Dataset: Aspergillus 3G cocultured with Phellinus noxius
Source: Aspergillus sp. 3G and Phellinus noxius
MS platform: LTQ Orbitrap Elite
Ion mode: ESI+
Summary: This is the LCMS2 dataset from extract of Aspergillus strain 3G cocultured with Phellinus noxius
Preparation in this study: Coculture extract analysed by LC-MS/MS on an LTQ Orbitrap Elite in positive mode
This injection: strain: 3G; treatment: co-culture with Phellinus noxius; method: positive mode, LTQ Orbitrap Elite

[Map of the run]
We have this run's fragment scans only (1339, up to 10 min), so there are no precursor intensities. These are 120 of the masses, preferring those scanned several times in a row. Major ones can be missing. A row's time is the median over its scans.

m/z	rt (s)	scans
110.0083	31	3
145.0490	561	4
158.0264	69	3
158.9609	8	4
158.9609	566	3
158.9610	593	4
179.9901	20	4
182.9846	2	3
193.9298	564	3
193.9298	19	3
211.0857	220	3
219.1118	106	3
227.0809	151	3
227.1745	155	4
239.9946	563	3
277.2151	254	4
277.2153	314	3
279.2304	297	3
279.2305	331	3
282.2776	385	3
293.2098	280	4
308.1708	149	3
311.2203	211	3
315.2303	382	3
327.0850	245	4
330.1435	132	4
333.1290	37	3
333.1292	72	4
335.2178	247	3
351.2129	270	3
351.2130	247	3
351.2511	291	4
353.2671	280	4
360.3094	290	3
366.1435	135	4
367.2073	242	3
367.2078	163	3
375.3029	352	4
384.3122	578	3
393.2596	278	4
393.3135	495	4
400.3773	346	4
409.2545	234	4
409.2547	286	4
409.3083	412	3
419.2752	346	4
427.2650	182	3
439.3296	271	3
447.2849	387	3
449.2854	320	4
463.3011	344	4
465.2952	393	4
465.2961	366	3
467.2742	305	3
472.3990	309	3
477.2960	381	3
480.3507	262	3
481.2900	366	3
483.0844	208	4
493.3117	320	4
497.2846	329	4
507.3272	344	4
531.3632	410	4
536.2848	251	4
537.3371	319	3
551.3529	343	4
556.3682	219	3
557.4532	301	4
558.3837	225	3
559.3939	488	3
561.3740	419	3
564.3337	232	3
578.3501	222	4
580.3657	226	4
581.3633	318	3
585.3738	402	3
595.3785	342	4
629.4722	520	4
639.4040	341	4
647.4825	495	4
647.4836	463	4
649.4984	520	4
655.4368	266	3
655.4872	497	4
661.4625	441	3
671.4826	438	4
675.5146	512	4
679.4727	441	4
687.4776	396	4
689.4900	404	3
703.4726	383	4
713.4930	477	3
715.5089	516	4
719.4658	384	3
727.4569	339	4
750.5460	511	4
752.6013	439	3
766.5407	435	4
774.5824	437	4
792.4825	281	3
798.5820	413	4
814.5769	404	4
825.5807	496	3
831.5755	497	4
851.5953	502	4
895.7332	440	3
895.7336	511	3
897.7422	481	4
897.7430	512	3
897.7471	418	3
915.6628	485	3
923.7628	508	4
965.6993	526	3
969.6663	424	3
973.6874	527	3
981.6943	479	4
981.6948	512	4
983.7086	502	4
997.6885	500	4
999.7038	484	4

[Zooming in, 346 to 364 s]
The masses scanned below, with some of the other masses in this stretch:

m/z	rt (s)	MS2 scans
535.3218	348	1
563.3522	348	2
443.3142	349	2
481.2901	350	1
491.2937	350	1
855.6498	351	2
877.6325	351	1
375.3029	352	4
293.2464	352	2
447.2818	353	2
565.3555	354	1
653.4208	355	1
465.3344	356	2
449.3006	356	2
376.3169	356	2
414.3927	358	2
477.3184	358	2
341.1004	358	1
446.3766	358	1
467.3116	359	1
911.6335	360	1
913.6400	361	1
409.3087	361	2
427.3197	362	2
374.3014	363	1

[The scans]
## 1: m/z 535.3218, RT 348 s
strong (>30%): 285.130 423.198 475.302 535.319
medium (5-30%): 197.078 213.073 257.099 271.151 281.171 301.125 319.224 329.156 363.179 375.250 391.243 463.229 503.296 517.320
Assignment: Formula candidates: C28H48NaO8+, score 0.28. Neutral losses: C2H4O2 to 475.302.

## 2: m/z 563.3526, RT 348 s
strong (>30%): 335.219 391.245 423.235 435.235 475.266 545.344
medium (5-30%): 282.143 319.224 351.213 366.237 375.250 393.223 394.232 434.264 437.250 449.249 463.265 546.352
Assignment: Formula candidates: C30H52NaO8+, score 0.79. The first would be C30H52O8 as [M+Na]+. If C30H52NaO8+: peaks explained: 545.344 C30H50NaO7+, 475.266 C25H40NaO7+, 463.265 C24H40NaO7+, 449.249 C23H38NaO7+, 437.250 C22H38NaO7+, 435.235 C22H36NaO7+, 423.235 C21H36NaO7+, 393.223 C20H34NaO6+, 391.245 C21H36NaO5+, 375.250 C21H36NaO4+, 351.213 C18H32NaO5+, 335.219 C18H32NaO4+, 319.224 C18H32NaO3+. Neutral losses: H2O to 545.344.

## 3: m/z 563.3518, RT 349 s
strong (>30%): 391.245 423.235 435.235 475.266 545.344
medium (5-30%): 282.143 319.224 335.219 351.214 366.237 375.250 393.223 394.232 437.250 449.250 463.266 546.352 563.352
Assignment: Formula candidates: C30H52NaO8+, score 0.16. Neutral losses: H2O to 545.344.

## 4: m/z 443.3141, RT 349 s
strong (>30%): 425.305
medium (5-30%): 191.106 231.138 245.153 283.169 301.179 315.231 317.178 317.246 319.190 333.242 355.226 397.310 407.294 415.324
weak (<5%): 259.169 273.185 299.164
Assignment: The ion is C28H43O4+. Confidence 0.99.
Peak formulas, by exact mass: 191.106 C12H15O2+; 231.138 C15H19O2+; 245.153 C16H21O2+; 259.169 C17H23O2+; 273.185 C18H25O2+; 283.169 C19H23O2+; 299.164 C19H23O3+; 301.179 C19H25O3+; 315.231 C21H31O2+; 317.246 C21H33O2+; 319.190 C19H27O4+; 333.242 C21H33O3+; 355.226 C23H31O3+ loss of C5H12O; 397.310 C27H41O2+ loss of CH2O2; 407.294 C28H39O2+ loss of 2 H2O; 425.305 C28H41O3+ loss of H2O

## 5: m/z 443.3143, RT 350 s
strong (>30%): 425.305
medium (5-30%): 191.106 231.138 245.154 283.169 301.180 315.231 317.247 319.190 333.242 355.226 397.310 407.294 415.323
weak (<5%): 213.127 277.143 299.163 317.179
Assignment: The ion is C28H43O4+. Confidence 0.99.
Peak formulas, by exact mass: 191.106 C12H15O2+; 213.127 C15H17O+; 231.138 C15H19O2+; 245.154 C16H21O2+; 277.143 C16H21O4+; 283.169 C19H23O2+; 299.163 C19H23O3+; 301.180 C19H25O3+; 315.231 C21H31O2+; 317.247 C21H33O2+; 319.190 C19H27O4+; 333.242 C21H33O3+; 355.226 C23H31O3+ loss of C5H12O; 397.310 C27H41O2+ loss of CH2O2; 407.294 C28H39O2+ loss of 2 H2O; 425.305 C28H41O3+ loss of H2O

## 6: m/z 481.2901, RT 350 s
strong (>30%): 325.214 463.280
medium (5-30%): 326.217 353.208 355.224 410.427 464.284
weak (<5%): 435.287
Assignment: Formula candidates: C23H46O8P+, score 0.67; C28H42NaO5+, score 0.17. The first would be C23H45O8P as [M+H]+. If C23H46O8P+: peaks explained: 463.280 C23H44O7P+, 435.287 C22H44O6P+, 355.224 C16H36O6P+, 353.208 C16H34O6P+, 325.214 C15H34O5P+. Neutral losses: H2O to 463.280.

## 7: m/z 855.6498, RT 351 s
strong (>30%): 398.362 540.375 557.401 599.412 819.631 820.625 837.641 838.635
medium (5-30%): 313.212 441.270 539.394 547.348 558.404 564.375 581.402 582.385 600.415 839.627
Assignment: Neutral losses: H2O to 837.641, 2 H2O to 819.631.

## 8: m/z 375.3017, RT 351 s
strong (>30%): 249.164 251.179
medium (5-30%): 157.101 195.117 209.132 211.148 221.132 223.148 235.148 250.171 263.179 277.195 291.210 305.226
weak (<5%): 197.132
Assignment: The ion is C28H39+. This scan alone may not settle the call. Confidence 0.94.
Peak formulas, by exact mass: 157.101 C12H13+; 195.117 C15H15+; 197.132 C15H17+; 209.132 C16H17+; 211.148 C16H19+; 221.132 C17H17+; 223.148 C17H19+; 235.148 C18H19+; 249.164 C19H21+; 250.171 C19H22+•; 251.179 C19H23+; 263.179 C20H23+; 277.195 C21H25+ loss of C7H14; 291.210 C22H27+ loss of C6H12; 305.226 C23H29+ loss of C5H10

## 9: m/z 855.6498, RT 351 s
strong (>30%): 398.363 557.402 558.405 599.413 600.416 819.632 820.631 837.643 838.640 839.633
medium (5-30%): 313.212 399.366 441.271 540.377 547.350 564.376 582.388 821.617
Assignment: Neutral losses: H2O to 837.643, 2 H2O to 819.632.

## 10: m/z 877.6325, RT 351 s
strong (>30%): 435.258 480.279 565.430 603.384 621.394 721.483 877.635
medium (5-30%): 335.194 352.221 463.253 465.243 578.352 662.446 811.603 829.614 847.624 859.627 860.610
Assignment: Neutral losses: NH3 to 860.610, CH2O to 847.624.

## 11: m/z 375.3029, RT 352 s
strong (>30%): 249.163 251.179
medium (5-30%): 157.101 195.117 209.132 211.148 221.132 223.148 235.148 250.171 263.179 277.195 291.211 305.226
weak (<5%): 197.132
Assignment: The ion is C28H39+. Confidence 0.98.
Peak formulas, by exact mass: 157.101 C12H13+; 195.117 C15H15+; 197.132 C15H17+; 209.132 C16H17+; 211.148 C16H19+; 221.132 C17H17+; 223.148 C17H19+; 235.148 C18H19+; 249.163 C19H21+; 250.171 C19H22+•; 251.179 C19H23+; 263.179 C20H23+; 277.195 C21H25+ loss of C7H14; 291.211 C22H27+ loss of C6H12; 305.226 C23H29+ loss of C5H10

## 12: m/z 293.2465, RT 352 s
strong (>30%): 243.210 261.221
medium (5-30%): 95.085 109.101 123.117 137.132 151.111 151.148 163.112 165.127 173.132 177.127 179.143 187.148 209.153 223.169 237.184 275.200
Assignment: A weak lead: FA 18:3 methyl ester, C19H32O2, [M+H]+. Confidence 0.55.
Peak formulas, by exact mass: 95.085 C7H11+; 109.101 C8H13+; 123.117 C9H15+; 137.132 C10H17+; 151.111 C10H15O+; 151.148 C11H19+; 163.112 C11H15O+; 165.127 C11H17O+; 177.127 C12H17O+; 179.143 C12H19O+; 209.153 C13H21O2+ loss of C6H12; 223.169 C14H23O2+ loss of C5H10; 237.184 C15H25O2+ loss of C4H8; 243.210 C18H27+; 261.221 C18H29O+ loss of CH4O

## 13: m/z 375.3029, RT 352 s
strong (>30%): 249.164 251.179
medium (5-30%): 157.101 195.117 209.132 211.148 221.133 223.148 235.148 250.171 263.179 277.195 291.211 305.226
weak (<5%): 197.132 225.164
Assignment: The ion is C28H39+. Confidence 0.98.
Peak formulas, by exact mass: 157.101 C12H13+; 195.117 C15H15+; 197.132 C15H17+; 209.132 C16H17+; 211.148 C16H19+; 221.133 C17H17+; 223.148 C17H19+; 225.164 C17H21+; 235.148 C18H19+; 249.164 C19H21+; 250.171 C19H22+•; 251.179 C19H23+; 263.179 C20H23+; 277.195 C21H25+ loss of C7H14; 291.211 C22H27+ loss of C6H12; 305.226 C23H29+ loss of C5H10

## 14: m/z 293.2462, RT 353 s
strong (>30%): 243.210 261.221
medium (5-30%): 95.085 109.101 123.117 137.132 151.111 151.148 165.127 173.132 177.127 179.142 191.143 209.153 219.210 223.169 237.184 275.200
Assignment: A weak lead: FA 18:3 methyl ester, C19H32O2, [M+H]+. Confidence 0.68.
Peak formulas, by exact mass: 95.085 C7H11+; 109.101 C8H13+; 123.117 C9H15+; 137.132 C10H17+; 151.111 C10H15O+; 151.148 C11H19+; 165.127 C11H17O+; 177.127 C12H17O+; 179.142 C12H19O+; 191.143 C13H19O+; 209.153 C13H21O2+ loss of C6H12; 219.210 C16H27+ loss of C3H6O2; 223.169 C14H23O2+ loss of C5H10; 237.184 C15H25O2+ loss of C4H8; 243.210 C18H27+; 261.221 C18H29O+ loss of CH4O

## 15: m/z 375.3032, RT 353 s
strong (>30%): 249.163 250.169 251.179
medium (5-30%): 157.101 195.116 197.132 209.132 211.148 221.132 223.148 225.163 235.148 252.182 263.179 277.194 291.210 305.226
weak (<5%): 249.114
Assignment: The ion is C28H39+. Confidence 0.98.
Peak formulas, by exact mass: 157.101 C12H13+; 195.116 C15H15+; 197.132 C15H17+; 209.132 C16H17+; 211.148 C16H19+; 221.132 C17H17+; 223.148 C17H19+; 225.163 C17H21+; 235.148 C18H19+; 249.163 C19H21+; 251.179 C19H23+; 263.179 C20H23+; 277.194 C21H25+ loss of C7H14; 291.210 C22H27+ loss of C6H12; 305.226 C23H29+ loss of C5H10

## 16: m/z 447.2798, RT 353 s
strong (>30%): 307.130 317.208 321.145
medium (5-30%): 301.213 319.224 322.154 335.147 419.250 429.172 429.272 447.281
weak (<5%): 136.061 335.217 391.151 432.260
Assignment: Formula candidates: C23H40N2NaO5+, score 0.11.

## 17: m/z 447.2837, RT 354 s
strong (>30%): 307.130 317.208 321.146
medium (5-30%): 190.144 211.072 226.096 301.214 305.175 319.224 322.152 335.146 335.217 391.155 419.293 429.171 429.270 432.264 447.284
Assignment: No annotation.

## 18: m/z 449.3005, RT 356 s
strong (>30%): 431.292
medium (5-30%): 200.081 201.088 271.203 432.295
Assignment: Formula candidates: C28H42NaO3+, score 0.35. Neutral losses: H2O to 431.292.

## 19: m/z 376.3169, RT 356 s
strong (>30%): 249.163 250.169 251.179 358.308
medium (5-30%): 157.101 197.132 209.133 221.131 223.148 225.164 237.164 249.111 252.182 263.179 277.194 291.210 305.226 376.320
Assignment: Neutral losses: H2O to 358.308. Fragments with one fitting formula: 157.101 C12H13+.

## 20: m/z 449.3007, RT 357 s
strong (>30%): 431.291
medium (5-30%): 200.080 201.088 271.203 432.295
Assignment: The ion is C28H42NaO3+. Confidence 0.96. Class: Steroids and steroid derivatives. Another ion of the same compound would help confirm this.
Peak formulas, by exact mass: 201.088 C11H14NaO2+; 271.203 C17H28NaO+; 431.291 C28H40NaO2+ loss of H2O

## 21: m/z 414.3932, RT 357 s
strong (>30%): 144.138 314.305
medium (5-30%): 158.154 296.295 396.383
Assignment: Ion C25H52NO3+, likely [M+H]+ of C25H51NO3; structure open. Confidence 0.71.
Peak formulas, by exact mass: 144.138 C8H18NO+; 158.154 C9H20NO+; 296.295 C19H38NO+; 314.305 C19H40NO2+; 396.383 C25H50NO2+ loss of H2O

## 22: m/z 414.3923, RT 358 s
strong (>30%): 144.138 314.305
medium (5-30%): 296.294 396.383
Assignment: Ion C25H52NO3+, likely [M+H]+ of C25H51NO3; structure open. Confidence 0.71.
Peak formulas, by exact mass: 144.138 C8H18NO+; 296.294 C19H38NO+; 314.305 C19H40NO2+; 396.383 C25H50NO2+ loss of H2O

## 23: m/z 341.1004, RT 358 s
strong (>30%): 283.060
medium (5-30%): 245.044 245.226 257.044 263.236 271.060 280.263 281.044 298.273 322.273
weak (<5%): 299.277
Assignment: The ion is C19H17O6+. Confidence 0.91.
Peak formulas, by exact mass: 245.044 C13H9O5+ loss of C6H8O; 257.044 C14H9O5+ loss of C5H8O; 271.060 C15H11O5+ loss of C4H6O; 281.044 C16H9O5+ loss of C3H8O; 283.060 C16H11O5+ loss of C3H6O

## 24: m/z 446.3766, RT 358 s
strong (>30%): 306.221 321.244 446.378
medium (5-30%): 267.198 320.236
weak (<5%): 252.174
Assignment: Formula candidates: C32H48N+, score 0.75. The first would be C32H47N as [M+H]+. If C32H48N+: assigned ions: 320.236 C23H30N+, 306.221 C22H28N+, 252.174 C18H22N+.

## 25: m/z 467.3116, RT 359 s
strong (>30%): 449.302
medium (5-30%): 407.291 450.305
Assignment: Formula candidates: C23H48O7P+, score 0.75. The first would be C23H47O7P as [M+H]+. If C23H48O7P+: fragment formulas: 449.302 C23H46O6P+, 407.291 C21H44O5P+. Neutral losses: H2O to 449.302.

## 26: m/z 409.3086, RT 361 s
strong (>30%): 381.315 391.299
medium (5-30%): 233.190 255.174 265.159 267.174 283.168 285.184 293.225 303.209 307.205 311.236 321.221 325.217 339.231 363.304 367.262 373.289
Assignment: Tentative composition C28H41O2+. Confidence 0.87. Class: Steroids and steroid derivatives.
Peak formulas, by exact mass: 233.190 C16H25O+; 255.174 C18H23O+; 265.159 C19H21O+; 267.174 C19H23O+; 283.168 C19H23O2+; 285.184 C19H25O2+; 293.225 C22H29+; 307.205 C22H27O+; 311.236 C22H31O+ loss of C6H10O; 321.221 C23H29O+ loss of C5H12O; 325.217 C22H29O2+ loss of C6H12; 339.231 C23H31O2+ loss of C5H10; 363.304 C27H39+ loss of CH2O2; 367.262 C25H35O2+ loss of C3H6; 373.289 C28H37+ loss of 2 H2O; 381.315 C27H41O+ loss of CO; 391.299 C28H39O+ loss of H2O

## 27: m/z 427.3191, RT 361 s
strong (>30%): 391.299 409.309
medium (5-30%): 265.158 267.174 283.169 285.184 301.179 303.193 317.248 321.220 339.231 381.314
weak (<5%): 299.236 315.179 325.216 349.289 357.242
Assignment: The ion is C28H43O3+. Confidence 0.99. Class: Steroids and steroid derivatives.
Peak formulas, by exact mass: 267.174 C19H23O+; 283.169 C19H23O2+; 285.184 C19H25O2+; 299.236 C21H31O+; 301.179 C19H25O3+; 325.216 C22H29O2+; 339.231 C23H31O2+ loss of C5H12O; 349.289 C26H37+ loss of C2H6O3; 357.242 C23H33O3+ loss of C5H10; 381.314 C27H41O+ loss of CH2O2; 391.299 C28H39O+ loss of 2 H2O; 409.309 C28H41O2+ loss of H2O

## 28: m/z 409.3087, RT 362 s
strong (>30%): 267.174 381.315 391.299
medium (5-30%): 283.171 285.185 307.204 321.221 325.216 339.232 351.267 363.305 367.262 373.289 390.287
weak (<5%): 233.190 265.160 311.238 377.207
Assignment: Tentative composition C28H41O2+. Confidence 0.87. Class: Steroids and steroid derivatives.
Peak formulas, by exact mass: 233.190 C16H25O+; 267.174 C19H23O+; 285.185 C19H25O2+; 307.204 C22H27O+; 321.221 C23H29O+ loss of C5H12O; 325.216 C22H29O2+ loss of C6H12; 339.232 C23H31O2+ loss of C5H10; 351.267 C25H35O+ loss of C3H6O; 363.305 C27H39+ loss of CH2O2; 367.262 C25H35O2+ loss of C3H6; 373.289 C28H37+ loss of 2 H2O; 381.315 C27H41O+ loss of CO; 391.299 C28H39O+ loss of H2O

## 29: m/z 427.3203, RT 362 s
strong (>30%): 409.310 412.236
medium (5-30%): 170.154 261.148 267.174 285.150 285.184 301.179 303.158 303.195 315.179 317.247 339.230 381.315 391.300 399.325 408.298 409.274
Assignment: The ion is C28H43O3+. Confidence 0.92. Class: Steroids and steroid derivatives. This scan alone may not settle the call.
Peak formulas, by exact mass: 261.148 C16H21O3+; 267.174 C19H23O+; 285.184 C19H25O2+; 301.179 C19H25O3+; 303.195 C19H27O3+; 317.247 C21H33O2+; 381.315 C27H41O+ loss of CH2O2; 391.300 C28H39O+ loss of 2 H2O; 399.325 C27H43O2+ loss of CO; 409.310 C28H41O2+ loss of H2O

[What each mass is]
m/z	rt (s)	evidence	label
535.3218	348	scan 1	no label
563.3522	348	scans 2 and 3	no label
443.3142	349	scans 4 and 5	C28H43O4+
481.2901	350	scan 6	no label
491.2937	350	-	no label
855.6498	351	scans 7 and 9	no label
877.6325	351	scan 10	no label
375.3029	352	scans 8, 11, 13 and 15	probably C28H39+
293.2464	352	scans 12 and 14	tentatively FA 18:3 methyl ester, C19H32O2 [M+H]+
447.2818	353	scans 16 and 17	no label
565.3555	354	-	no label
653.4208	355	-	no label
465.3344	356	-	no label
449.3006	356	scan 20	probably C28H42NaO3+
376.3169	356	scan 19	no label
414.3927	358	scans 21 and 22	probably C25H51NO3 [M+H]+
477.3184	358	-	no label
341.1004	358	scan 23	C19H17O6+
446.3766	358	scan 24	no label
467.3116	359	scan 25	no label
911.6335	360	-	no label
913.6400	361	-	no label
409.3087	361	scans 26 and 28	tentatively C28H41O2+
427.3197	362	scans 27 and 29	C28H43O3+
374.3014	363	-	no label